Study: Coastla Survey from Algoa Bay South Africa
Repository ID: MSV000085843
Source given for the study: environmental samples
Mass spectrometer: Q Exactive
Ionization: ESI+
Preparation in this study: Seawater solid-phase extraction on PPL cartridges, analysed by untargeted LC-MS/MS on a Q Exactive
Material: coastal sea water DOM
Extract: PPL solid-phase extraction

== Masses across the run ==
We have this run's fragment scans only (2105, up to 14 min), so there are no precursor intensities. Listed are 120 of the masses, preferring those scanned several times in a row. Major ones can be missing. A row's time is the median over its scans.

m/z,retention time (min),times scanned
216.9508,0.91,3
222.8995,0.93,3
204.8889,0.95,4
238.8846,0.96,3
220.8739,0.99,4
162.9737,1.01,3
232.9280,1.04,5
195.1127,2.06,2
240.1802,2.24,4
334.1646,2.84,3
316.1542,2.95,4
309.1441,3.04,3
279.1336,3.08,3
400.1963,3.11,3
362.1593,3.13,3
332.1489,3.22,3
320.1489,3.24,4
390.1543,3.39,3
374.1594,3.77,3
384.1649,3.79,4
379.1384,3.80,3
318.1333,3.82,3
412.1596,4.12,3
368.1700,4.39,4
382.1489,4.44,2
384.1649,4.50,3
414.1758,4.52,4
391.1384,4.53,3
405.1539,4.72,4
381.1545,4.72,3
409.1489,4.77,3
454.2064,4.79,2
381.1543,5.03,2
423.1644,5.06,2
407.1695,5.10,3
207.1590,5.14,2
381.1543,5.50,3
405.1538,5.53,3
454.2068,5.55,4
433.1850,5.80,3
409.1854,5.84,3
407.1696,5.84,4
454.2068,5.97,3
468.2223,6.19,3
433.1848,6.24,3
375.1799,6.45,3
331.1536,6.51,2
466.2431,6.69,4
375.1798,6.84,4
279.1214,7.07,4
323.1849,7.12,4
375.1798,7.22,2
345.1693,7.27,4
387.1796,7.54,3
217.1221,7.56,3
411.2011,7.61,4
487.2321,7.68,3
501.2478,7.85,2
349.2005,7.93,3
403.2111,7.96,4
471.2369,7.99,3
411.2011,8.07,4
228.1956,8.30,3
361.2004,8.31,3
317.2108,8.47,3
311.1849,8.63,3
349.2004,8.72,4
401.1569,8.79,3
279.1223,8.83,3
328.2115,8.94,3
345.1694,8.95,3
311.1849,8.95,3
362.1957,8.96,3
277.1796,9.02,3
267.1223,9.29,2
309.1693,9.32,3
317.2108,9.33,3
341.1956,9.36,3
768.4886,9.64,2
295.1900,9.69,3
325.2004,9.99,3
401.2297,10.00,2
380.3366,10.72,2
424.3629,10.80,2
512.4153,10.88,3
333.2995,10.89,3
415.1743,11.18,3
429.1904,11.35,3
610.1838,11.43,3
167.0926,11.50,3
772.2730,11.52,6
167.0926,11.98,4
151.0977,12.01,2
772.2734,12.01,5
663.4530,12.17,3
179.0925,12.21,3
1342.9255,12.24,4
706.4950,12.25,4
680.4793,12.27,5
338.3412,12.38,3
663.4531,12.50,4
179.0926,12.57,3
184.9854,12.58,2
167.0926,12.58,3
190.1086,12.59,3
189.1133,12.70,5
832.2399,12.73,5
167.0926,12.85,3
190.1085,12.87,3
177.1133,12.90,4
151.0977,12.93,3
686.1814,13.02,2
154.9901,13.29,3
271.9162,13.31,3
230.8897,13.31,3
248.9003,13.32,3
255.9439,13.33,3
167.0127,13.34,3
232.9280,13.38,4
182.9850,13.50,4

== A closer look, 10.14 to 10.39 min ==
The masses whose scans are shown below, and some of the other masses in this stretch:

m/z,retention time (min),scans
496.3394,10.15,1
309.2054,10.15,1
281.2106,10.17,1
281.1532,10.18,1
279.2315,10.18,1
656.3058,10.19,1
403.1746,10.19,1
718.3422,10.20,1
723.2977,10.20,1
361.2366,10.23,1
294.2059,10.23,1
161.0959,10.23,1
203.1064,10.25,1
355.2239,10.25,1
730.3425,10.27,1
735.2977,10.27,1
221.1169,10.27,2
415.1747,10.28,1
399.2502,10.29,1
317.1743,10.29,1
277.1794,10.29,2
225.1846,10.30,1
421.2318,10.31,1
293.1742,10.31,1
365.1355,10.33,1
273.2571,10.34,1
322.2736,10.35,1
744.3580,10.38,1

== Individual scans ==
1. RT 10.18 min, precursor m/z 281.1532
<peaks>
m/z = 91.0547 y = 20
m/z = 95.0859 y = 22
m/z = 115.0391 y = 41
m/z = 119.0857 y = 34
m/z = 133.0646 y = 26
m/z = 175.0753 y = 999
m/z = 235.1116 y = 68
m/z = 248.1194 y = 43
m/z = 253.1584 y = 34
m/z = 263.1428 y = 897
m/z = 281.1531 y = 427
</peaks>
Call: Likely formula C19H20O2 ([M+H]+, ion C19H21O2+).
Fragment ions: 281.1531 precursor; 263.1428 C19H19O+ (loss of H2O); 235.1116 C17H15O+ (loss of C2H6O); 175.0753 C11H11O2+

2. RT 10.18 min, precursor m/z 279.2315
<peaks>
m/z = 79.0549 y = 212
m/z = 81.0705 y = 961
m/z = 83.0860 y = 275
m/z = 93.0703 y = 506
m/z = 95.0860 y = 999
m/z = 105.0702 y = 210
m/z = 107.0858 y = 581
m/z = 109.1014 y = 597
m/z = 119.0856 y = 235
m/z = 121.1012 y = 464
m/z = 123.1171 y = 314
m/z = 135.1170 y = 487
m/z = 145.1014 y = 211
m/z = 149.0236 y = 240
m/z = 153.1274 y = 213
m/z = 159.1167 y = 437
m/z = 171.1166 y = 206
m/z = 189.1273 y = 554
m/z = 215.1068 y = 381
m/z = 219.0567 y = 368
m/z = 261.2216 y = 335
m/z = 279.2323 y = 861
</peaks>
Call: Ion formula C18H31O2+; adduct and structure open.
Fragment ions: 279.2323 precursor; 261.2216 C18H29O+ (loss of H2O); 153.1274 C10H17O+; 145.1014 C11H13+; 135.1170 C10H15+; 123.1171 C9H15+; 121.1012 C9H13+; 119.0856 C9H11+; 109.1014 C8H13+; 107.0858 C8H11+; 105.0702 C8H9+; 95.0860 C7H11+; 93.0703 C7H9+; 83.0860 C6H11+; 81.0705 C6H9+; 79.0549 C6H7+

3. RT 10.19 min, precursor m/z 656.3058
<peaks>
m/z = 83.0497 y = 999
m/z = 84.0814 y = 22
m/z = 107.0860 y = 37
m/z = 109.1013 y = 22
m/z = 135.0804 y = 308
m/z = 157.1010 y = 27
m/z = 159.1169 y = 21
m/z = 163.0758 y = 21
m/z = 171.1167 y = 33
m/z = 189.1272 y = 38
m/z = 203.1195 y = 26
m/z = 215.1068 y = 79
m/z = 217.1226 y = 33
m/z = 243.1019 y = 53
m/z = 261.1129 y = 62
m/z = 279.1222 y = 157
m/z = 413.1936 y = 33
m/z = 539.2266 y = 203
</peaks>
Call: Low-mass fragments fit 83.0497 C5H7O+. No formula scored well. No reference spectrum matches.

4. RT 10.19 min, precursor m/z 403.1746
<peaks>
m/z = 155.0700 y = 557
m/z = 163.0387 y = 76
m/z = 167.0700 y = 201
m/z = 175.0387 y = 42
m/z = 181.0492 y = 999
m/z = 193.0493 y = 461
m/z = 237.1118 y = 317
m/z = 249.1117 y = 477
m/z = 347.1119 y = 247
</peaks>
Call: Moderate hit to Arzanol, c1(O)c(C)c(CC)oc(=O)c1Cc1c(O)c(CC=C(C)C)c(O)c(C(C)=O)c1O; C22H26O7 as [M+H]+. The formula is firmer than the structure. Compound class: Organooxygen compounds.
Fragment ions: 347.1119 C18H19O7+ (loss of C4H8); 249.1117 C14H17O4+; 237.1118 C13H17O4+; 193.0493 C10H9O4+; 181.0492 C9H9O4+; 167.0700 C9H11O3+; 155.0700 C8H11O3+

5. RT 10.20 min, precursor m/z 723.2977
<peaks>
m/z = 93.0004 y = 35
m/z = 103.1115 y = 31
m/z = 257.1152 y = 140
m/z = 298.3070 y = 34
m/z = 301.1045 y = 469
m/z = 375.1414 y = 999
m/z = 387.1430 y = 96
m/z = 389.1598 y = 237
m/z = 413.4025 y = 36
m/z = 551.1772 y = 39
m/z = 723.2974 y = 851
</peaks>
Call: Tentative composition C37H48NaO13+.
Fragment ions: 723.2974 precursor; 389.1598 C21H25O7+; 387.1430 C19H24NaO7+; 375.1414 C18H24NaO7+; 301.1045 C15H18NaO5+; 257.1152 C14H18NaO3+

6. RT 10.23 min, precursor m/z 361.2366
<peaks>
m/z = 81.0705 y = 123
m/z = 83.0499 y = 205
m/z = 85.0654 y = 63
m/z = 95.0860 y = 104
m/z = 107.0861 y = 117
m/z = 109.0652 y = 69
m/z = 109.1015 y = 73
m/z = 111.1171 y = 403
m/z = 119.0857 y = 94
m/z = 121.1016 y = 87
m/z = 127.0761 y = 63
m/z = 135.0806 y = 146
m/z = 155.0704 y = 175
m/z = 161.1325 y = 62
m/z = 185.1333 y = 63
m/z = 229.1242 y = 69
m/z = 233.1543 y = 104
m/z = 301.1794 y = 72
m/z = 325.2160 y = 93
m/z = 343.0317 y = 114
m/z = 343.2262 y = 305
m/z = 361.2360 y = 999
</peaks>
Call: Likely formula C22H32O4 ([M+H]+, ion C22H33O4+).
Fragment ions: 361.2360 precursor; 343.2262 C22H31O3+ (loss of H2O); 325.2160 C22H29O2+ (loss of 2 H2O); 301.1794 C19H25O3+ (loss of C3H8O); 233.1543 C15H21O2+; 185.1333 C14H17+; 161.1325 C12H17+; 155.0704 C8H11O3+; 127.0761 C7H11O2+; 121.1016 C9H13+; 119.0857 C9H11+; 111.1171 C8H15+; 109.1015 C8H13+; 109.0652 C7H9O+; 107.0861 C8H11+; 95.0860 C7H11+; 85.0654 C5H9O+; 83.0499 C5H7O+; 81.0705 C6H9+

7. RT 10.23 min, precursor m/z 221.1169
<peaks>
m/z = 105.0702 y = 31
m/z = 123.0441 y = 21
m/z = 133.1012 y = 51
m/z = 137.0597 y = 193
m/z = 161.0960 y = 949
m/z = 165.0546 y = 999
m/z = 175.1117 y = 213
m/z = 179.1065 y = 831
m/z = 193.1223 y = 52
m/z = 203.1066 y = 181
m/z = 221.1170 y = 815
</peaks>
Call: Ion formula C13H17O3+; adduct and structure open.
Fragment ions: 221.1170 precursor; 203.1066 C13H15O2+ (loss of H2O); 193.1223 C12H17O2+ (loss of CO); 179.1065 C11H15O2+ (loss of C2H2O); 175.1117 C12H15O+ (loss of CH2O2); 165.0546 C9H9O3+ (loss of C4H8); 161.0960 C11H13O+ (loss of C2H4O2); 137.0597 C8H9O2+ (loss of C5H8O); 133.1012 C10H13+ (loss of C3H4O3)

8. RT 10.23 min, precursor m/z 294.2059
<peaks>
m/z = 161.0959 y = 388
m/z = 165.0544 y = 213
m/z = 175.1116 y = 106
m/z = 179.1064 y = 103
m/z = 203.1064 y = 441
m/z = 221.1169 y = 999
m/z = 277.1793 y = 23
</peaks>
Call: Ion formula C17H28NO3+; adduct and structure open. Class: Benzene and substituted derivatives.
Fragment ions: 221.1169 C13H17O3+ (loss of C4H11N); 179.1064 C11H15O2+; 175.1116 C12H15O+; 165.0544 C9H9O3+; 161.0959 C11H13O+

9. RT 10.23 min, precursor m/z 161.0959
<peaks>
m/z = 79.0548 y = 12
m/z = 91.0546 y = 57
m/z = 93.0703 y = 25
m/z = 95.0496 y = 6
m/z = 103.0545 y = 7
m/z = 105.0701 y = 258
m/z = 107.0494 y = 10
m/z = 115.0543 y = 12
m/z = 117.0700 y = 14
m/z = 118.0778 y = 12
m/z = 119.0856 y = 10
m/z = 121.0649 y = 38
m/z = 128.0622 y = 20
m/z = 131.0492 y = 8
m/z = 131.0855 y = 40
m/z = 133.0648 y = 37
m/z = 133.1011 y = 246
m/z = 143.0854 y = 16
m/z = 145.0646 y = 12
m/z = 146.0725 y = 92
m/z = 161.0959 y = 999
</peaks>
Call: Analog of 4-Phenyl-3-buten-2-one (CC(=O)C=Cc1ccccc1); mass difference +14.0157, +CH2. That gives C11H12O ([M+H]+). Most simply one more CH2 (methylated form or homolog), position undetermined. The link is tentative.
Fragment ions: 161.0959 precursor; 146.0725 C10H10O+•; 145.0646 C10H9O+ (loss of CH4); 143.0854 C11H11+ (loss of H2O); 133.1011 C10H13+ (loss of CO); 131.0855 C10H11+ (loss of CH2O); 131.0492 C9H7O+ (loss of C2H6); 121.0649 C8H9O+ (loss of C3H4); 119.0856 C9H11+ (loss of C2H2O); 117.0700 C9H9+ (loss of C2H4O); 115.0543 C9H7+ (loss of C2H6O); 107.0494 C7H7O+ (loss of C4H6); 105.0701 C8H9+ (loss of C3H4O); 103.0545 C8H7+ (loss of C3H6O); 95.0496 C6H7O+ (loss of C5H6); 93.0703 C7H9+ (loss of C4H4O); 91.0546 C7H7+ (loss of C4H6O); 79.0548 C6H7+ (loss of C5H6O)

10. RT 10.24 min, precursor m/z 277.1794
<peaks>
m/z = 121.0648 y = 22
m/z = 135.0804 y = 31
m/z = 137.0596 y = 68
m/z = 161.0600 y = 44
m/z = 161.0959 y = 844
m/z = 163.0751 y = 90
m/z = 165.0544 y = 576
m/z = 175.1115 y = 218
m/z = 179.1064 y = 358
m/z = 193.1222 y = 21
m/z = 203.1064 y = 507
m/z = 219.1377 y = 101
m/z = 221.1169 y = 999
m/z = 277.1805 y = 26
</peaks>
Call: Ion formula C17H25O3+; adduct and structure open.
Fragment ions: 277.1805 precursor; 221.1169 C13H17O3+ (loss of C4H8); 219.1377 C14H19O2+ (loss of C3H6O); 203.1064 C13H15O2+ (loss of C4H10O); 179.1064 C11H15O2+ (loss of C6H10O); 175.1115 C12H15O+; 165.0544 C9H9O3+; 163.0751 C10H11O2+; 161.0959 C11H13O+; 161.0600 C10H9O2+; 137.0596 C8H9O2+

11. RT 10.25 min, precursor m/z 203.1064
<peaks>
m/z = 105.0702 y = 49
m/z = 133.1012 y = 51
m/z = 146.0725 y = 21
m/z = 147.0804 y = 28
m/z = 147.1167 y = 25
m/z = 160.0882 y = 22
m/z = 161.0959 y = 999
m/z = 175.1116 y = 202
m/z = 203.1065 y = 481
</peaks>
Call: Ion formula C13H15O2+; adduct and structure open.
Fragment ions: 203.1065 precursor; 175.1116 C12H15O+ (loss of CO); 161.0959 C11H13O+ (loss of C2H2O); 133.1012 C10H13+ (loss of C3H2O2); 105.0702 C8H9+ (loss of C5H6O2)

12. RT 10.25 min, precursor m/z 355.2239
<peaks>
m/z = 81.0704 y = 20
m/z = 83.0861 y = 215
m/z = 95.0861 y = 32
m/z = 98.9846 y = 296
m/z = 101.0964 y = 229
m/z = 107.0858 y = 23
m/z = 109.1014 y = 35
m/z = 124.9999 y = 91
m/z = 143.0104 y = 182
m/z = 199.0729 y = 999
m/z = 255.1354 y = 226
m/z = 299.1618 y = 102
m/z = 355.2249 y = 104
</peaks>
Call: Likely formula C16H35O6P ([M+H]+, ion C16H36O6P+). Class: Organic phosphoric acids and derivatives.
Candidates for C16H35O6P [M+H]+, with the chance of each: CCCCOCCOP(=O)(OCCCC)OCCOCCCC (in silico), p=22%; something else, p=78%
Fragment ions: 355.2249 precursor; 299.1618 C12H28O6P+ (loss of C4H8); 255.1354 C10H24O5P+; 199.0729 C6H16O5P+; 143.0104 C2H8O5P+; 124.9999 C2H6O4P+; 101.0964 C6H13O+; 98.9846 H4O4P+; 83.0861 C6H11+

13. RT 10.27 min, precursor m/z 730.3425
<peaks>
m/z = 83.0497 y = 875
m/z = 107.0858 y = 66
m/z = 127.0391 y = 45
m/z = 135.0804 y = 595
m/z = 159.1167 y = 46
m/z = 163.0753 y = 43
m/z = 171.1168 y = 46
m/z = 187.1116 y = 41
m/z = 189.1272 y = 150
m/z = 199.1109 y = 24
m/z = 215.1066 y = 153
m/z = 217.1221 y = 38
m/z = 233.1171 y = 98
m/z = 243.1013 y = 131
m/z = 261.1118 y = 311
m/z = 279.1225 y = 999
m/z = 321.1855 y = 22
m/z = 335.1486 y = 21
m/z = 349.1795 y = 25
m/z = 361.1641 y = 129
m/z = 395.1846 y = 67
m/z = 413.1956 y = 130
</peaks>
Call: Likely formula C38H48O13 ([M+NH4]+, ion C38H52NO13+).
Fragment ions: 413.1956 C24H29O6+; 361.1641 C20H25O6+; 279.1225 C15H19O5+; 261.1118 C15H17O4+; 243.1013 C15H15O3+; 233.1171 C14H17O3+; 215.1066 C14H15O2+; 189.1272 C13H17O+; 187.1116 C13H15O+; 171.1168 C13H15+; 163.0753 C10H11O2+; 159.1167 C12H15+; 127.0391 C6H7O3+; 107.0858 C8H11+; 83.0497 C5H7O+

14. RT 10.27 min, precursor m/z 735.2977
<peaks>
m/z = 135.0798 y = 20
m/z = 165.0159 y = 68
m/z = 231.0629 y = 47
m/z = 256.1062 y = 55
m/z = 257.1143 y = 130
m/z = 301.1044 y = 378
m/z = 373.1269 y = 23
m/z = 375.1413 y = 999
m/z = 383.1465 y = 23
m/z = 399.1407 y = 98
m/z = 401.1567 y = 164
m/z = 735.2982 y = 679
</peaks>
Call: Comes out with scan 13, and together they fit one molecule, C38H48O13, as [M+NH4]+ there and [M+Na]+ here. The ion is then C38H48NaO13+.
Fragment ions: 735.2982 precursor; 401.1567 C20H26NaO7+; 375.1413 C18H24NaO7+; 301.1044 C15H18NaO5+; 257.1143 C14H18NaO3+; 231.0629 C11H12NaO4+; 165.0159 C6H6NaO4+

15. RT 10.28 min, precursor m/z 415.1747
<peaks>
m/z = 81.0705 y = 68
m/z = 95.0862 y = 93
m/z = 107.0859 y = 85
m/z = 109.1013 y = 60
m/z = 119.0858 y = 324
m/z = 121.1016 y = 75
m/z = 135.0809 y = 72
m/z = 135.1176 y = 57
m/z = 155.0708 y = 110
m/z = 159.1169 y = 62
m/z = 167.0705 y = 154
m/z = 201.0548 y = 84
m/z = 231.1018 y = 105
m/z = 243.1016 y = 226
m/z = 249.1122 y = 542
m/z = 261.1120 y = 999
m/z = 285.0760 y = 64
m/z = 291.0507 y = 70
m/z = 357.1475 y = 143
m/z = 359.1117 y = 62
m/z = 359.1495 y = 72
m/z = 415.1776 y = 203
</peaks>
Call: Ion formula C23H27O7+; adduct and structure open.
Fragment ions: 415.1776 precursor; 359.1495 C20H23O6+ (loss of C3H4O); 291.0507 C14H11O7+; 285.0760 C16H13O5+; 261.1120 C15H17O4+; 249.1122 C14H17O4+; 243.1016 C15H15O3+; 231.1018 C14H15O3+; 201.0548 C12H9O3+; 167.0705 C9H11O3+; 159.1169 C12H15+; 155.0708 C8H11O3+; 135.1176 C10H15+; 121.1016 C9H13+; 119.0858 C9H11+; 109.1013 C8H13+; 107.0859 C8H11+; 95.0862 C7H11+; 81.0705 C6H9+

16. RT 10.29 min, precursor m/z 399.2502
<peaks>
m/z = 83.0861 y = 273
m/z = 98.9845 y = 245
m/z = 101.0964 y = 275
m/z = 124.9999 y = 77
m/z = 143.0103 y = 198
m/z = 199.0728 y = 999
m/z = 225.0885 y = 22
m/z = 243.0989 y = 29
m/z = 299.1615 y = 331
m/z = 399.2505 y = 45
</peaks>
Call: Tri(butoxyethyl)phosphate, C18H39O7P, [M+H]+, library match (level 2). SMILES CCCCOCCOP(=O)(OCCOCCCC)OCCOCCCC. Class: Organic acids and derivatives / Organic phosphoric acids and derivatives.
Fragment ions: 399.2505 precursor; 299.1615 C12H28O6P+ (piece *OP(=O)(OCCOCCCC)OCCOCCCC); 243.0989 C8H20O6P+; 225.0885 C8H18O5P+; 199.0728 C6H16O5P+; 143.0103 C2H8O5P+; 124.9999 C2H6O4P+; 101.0964 C6H13O+ (piece *CCOCCCC); 98.9845 H4O4P+; 83.0861 C6H11+

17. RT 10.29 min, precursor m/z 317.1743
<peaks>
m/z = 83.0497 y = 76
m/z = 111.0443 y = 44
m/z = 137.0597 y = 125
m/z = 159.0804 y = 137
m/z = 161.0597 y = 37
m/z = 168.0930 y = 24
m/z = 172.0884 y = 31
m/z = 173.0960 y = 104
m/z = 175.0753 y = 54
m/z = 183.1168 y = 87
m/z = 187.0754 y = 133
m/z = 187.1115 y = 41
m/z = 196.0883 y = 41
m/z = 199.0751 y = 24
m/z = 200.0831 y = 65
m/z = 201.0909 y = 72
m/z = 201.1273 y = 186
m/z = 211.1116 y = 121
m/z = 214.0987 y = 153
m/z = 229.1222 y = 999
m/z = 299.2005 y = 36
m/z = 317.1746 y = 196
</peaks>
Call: Likely formula C19H24O4 ([M+H]+, ion C19H25O4+). Class: Prenol lipids.
Fragment ions: 317.1746 precursor; 229.1222 C15H17O2+ (loss of C4H8O2); 214.0987 C14H14O2+•; 211.1116 C15H15O+; 201.1273 C14H17O+; 201.0909 C13H13O2+; 187.1115 C13H15O+; 187.0754 C12H11O2+; 183.1168 C14H15+; 175.0753 C11H11O2+; 173.0960 C12H13O+; 159.0804 C11H11O+; 137.0597 C8H9O2+; 111.0443 C6H7O2+; 83.0497 C5H7O+

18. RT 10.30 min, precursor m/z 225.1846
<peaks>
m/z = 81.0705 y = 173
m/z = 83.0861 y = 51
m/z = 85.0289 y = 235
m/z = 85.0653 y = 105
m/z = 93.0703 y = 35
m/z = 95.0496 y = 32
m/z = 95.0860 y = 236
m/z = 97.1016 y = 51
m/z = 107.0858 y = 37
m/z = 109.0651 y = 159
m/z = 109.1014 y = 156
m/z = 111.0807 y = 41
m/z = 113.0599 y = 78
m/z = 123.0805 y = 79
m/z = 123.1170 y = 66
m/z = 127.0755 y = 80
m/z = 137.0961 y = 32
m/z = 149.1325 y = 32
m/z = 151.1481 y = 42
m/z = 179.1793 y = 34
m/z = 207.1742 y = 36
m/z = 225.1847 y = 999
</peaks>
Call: Ion formula C14H25O2+; adduct and structure open.
Fragment ions: 225.1847 precursor; 207.1742 C14H23O+ (loss of H2O); 179.1793 C13H23+ (loss of CH2O2); 151.1481 C11H19+ (loss of C3H6O2); 149.1325 C11H17+ (loss of C3H8O2); 137.0961 C9H13O+ (loss of C5H12O); 127.0755 C7H11O2+ (loss of C7H14); 123.1170 C9H15+; 123.0805 C8H11O+; 113.0599 C6H9O2+; 111.0807 C7H11O+; 109.1014 C8H13+; 109.0651 C7H9O+; 107.0858 C8H11+; 97.1016 C7H13+; 95.0860 C7H11+; 95.0496 C6H7O+; 93.0703 C7H9+; 85.0653 C5H9O+; 85.0289 C4H5O2+; 83.0861 C6H11+; 81.0705 C6H9+

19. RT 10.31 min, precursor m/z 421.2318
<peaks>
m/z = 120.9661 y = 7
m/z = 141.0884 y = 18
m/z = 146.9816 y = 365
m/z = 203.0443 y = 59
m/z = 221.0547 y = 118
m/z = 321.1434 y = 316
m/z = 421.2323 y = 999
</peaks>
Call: Comes out with scan 16, and together they fit one molecule, C18H39O7P, as [M+H]+ there and [M+Na]+ here. The ion is then C18H39NaO7P+.
Candidates for C18H39O7P [M+Na]+, with the chance of each: Tri(butoxyethyl)phosphate, CCCCOCCOP(=O)(OCCOCCCC)OCCOCCCC, p=17%; something else, p=83%
Fragment ions: 421.2323 precursor; 321.1434 C12H27NaO6P+; 221.0547 C6H15NaO5P+; 203.0443 C6H13NaO4P+; 146.9816 C2H5NaO4P+; 141.0884 C6H14NaO2+

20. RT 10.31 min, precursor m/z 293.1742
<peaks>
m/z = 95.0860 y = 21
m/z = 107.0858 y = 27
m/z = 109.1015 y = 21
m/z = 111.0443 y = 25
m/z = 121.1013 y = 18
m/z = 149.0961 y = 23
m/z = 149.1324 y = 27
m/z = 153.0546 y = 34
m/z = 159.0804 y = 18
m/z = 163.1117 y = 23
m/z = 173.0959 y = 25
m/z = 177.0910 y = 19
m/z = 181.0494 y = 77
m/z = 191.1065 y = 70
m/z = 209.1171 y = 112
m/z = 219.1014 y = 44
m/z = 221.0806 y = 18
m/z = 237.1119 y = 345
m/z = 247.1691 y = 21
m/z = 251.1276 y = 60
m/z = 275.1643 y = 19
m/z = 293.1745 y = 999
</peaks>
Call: Likely formula C17H24O4 ([M+H]+, ion C17H25O4+).
Fragment ions: 293.1745 precursor; 275.1643 C17H23O3+ (loss of H2O); 251.1276 C14H19O4+ (loss of C3H6); 247.1691 C16H23O2+ (loss of CH2O2); 237.1119 C13H17O4+ (loss of C4H8); 221.0806 C12H13O4+ (loss of C5H12); 219.1014 C13H15O3+ (loss of C4H10O); 209.1171 C12H17O3+ (loss of C5H8O); 191.1065 C12H15O2+; 181.0494 C9H9O4+; 177.0910 C11H13O2+; 173.0959 C12H13O+; 163.1117 C11H15O+; 159.0804 C11H11O+; 153.0546 C8H9O3+; 149.1324 C11H17+; 149.0961 C10H13O+; 121.1013 C9H13+; 111.0443 C6H7O2+; 109.1015 C8H13+; 107.0858 C8H11+; 95.0860 C7H11+

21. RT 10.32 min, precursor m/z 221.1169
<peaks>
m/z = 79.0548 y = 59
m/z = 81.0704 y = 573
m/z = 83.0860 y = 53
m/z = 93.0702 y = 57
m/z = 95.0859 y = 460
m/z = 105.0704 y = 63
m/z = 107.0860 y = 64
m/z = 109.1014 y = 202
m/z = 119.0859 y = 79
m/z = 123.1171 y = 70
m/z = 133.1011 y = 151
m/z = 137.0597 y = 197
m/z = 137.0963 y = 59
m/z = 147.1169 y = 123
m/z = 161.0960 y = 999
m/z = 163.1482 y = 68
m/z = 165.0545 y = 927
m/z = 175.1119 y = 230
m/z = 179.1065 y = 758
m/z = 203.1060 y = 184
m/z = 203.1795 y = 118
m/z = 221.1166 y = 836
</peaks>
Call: Ion formula C13H17O3+; adduct and structure open.
Fragment ions: 221.1166 precursor; 179.1065 C11H15O2+ (loss of C2H2O); 175.1119 C12H15O+ (loss of CH2O2); 165.0545 C9H9O3+ (loss of C4H8); 161.0960 C11H13O+ (loss of C2H4O2); 147.1169 C11H15+ (loss of C2H2O3); 137.0963 C9H13O+ (loss of C4H4O2); 137.0597 C8H9O2+ (loss of C5H8O); 133.1011 C10H13+ (loss of C3H4O3); 123.1171 C9H15+ (loss of C4H2O3); 119.0859 C9H11+; 109.1014 C8H13+; 107.0860 C8H11+; 105.0704 C8H9+; 95.0859 C7H11+; 93.0702 C7H9+; 83.0860 C6H11+; 81.0704 C6H9+; 79.0548 C6H7+

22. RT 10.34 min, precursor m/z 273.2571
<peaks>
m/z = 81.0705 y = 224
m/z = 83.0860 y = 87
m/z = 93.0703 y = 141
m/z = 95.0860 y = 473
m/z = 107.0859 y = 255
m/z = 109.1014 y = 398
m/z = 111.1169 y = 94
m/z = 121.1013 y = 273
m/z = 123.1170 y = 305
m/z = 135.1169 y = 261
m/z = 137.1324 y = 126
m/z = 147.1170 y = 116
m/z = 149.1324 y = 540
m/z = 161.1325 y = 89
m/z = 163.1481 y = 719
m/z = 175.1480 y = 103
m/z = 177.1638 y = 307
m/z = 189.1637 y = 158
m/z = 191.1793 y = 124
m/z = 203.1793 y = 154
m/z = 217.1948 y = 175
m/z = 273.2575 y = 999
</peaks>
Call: Ion formula C20H33+; adduct and structure open.
Fragment ions: 273.2575 precursor; 217.1948 C16H25+ (loss of C4H8); 203.1793 C15H23+ (loss of C5H10); 191.1793 C14H23+ (loss of C6H10); 189.1637 C14H21+ (loss of C6H12); 177.1638 C13H21+ (loss of C7H12); 175.1480 C13H19+ (loss of C7H14); 163.1481 C12H19+; 161.1325 C12H17+; 149.1324 C11H17+; 147.1170 C11H15+; 137.1324 C10H17+; 135.1169 C10H15+; 123.1170 C9H15+; 121.1013 C9H13+; 111.1169 C8H15+; 109.1014 C8H13+; 107.0859 C8H11+; 95.0860 C7H11+; 93.0703 C7H9+; 83.0860 C6H11+; 81.0705 C6H9+

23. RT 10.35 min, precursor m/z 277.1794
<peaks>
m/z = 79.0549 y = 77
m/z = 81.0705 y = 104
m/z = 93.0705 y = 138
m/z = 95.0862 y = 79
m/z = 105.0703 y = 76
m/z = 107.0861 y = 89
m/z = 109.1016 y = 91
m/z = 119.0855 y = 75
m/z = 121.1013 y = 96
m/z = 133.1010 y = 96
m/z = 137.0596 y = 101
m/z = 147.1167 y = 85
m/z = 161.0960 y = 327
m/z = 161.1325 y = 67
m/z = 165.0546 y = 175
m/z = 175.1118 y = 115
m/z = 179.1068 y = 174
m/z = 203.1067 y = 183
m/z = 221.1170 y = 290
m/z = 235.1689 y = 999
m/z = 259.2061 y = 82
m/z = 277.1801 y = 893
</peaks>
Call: Ion formula C17H25O3+; adduct and structure open.
Fragment ions: 277.1801 precursor; 235.1689 C15H23O2+ (loss of C2H2O); 221.1170 C13H17O3+ (loss of C4H8); 203.1067 C13H15O2+ (loss of C4H10O); 179.1068 C11H15O2+ (loss of C6H10O); 175.1118 C12H15O+; 165.0546 C9H9O3+; 161.1325 C12H17+; 161.0960 C11H13O+; 147.1167 C11H15+; 137.0596 C8H9O2+; 133.1010 C10H13+; 121.1013 C9H13+; 119.0855 C9H11+; 109.1016 C8H13+; 107.0861 C8H11+; 105.0703 C8H9+; 95.0862 C7H11+; 93.0705 C7H9+; 81.0705 C6H9+; 79.0549 C6H7+

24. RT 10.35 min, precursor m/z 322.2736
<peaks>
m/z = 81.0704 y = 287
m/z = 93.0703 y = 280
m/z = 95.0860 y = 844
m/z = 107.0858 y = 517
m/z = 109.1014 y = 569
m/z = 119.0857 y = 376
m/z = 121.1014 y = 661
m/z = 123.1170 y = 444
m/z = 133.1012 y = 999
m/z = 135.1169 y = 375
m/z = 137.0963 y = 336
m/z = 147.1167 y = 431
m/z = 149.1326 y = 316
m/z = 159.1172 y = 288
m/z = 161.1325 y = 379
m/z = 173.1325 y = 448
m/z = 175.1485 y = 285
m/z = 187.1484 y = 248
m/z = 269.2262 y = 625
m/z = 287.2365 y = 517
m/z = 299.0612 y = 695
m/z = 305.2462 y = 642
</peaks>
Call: Likely formula C20H32O2 ([M+NH4]+, ion C20H36NO2+).
Candidates, with the chance of each: rosiptor, C=C1CCC2C(CN)C(C3(C)CCC(O)CC3CO)CCC12C as [M+H]+, p=16%; CC1(C)C(=O)CCC2(C)C3CCC4CC3(CCC12)CC4CO as [M+NH4]+, p=3%; something else, p=81%
Fragment ions: 287.2365 C20H31O+ (loss of H2O + NH3); 269.2262 C20H29+ (loss of 2 H2O + NH3); 175.1485 C13H19+; 173.1325 C13H17+; 161.1325 C12H17+; 159.1172 C12H15+; 149.1326 C11H17+; 147.1167 C11H15+; 137.0963 C9H13O+; 135.1169 C10H15+; 133.1012 C10H13+; 123.1170 C9H15+; 121.1014 C9H13+; 119.0857 C9H11+; 109.1014 C8H13+; 107.0858 C8H11+; 95.0860 C7H11+; 93.0703 C7H9+; 81.0704 C6H9+

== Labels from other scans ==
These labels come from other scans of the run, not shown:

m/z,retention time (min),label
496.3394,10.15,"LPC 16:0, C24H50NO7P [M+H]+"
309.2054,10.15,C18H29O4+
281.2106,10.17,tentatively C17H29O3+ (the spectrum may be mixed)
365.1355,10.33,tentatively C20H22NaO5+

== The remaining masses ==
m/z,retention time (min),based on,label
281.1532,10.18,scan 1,probably C19H20O2 [M+H]+
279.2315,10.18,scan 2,C18H31O2+
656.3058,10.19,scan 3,unknown
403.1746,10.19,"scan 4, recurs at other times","tentatively Arzanol or an isomer, C22H26O7 [M+H]+ (perhaps background, or a peak's tail)"
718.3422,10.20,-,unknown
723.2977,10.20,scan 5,tentatively C37H48NaO13+
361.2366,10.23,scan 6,probably C22H32O4 [M+H]+
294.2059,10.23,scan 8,C17H28NO3+
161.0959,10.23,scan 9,probably C11H12O [M+H]+
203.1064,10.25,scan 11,C13H15O2+
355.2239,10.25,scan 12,probably C16H35O6P [M+H]+
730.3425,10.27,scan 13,probably C38H48O13 [M+NH4]+
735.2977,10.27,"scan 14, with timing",probably [M+Na]+ of the molecule that gives 730.3425 (C38H48O13)
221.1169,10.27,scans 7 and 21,C13H17O3+
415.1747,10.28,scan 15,C23H27O7+
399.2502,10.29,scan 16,"putatively Tri(butoxyethyl)phosphate, C18H39O7P [M+H]+, usually a lab contaminant"
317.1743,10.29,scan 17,probably C19H24O4 [M+H]+
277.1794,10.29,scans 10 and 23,C17H25O3+
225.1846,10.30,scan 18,C14H25O2+
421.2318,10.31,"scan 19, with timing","probably [M+Na]+ of the molecule that gives 399.2502 (putatively Tri(butoxyethyl)phosphate), usually a lab contaminant"
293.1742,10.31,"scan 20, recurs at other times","probably C17H24O4 [M+H]+ (perhaps background, or a peak's tail)"
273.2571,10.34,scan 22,C20H33+
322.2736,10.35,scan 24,probably C20H32O2 [M+NH4]+
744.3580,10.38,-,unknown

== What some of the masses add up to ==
- At 10.27 min, 2 masses probably come from one molecule, C38H48O13: 730.3425 [M+NH4]+ and 735.2977 [M+Na]+.
- At 10.29 min, 2 masses probably come from one molecule, putatively Tri(butoxyethyl)phosphate (C18H39O7P), usually a lab contaminant: 399.2502 [M+H]+ and 421.2318 [M+Na]+.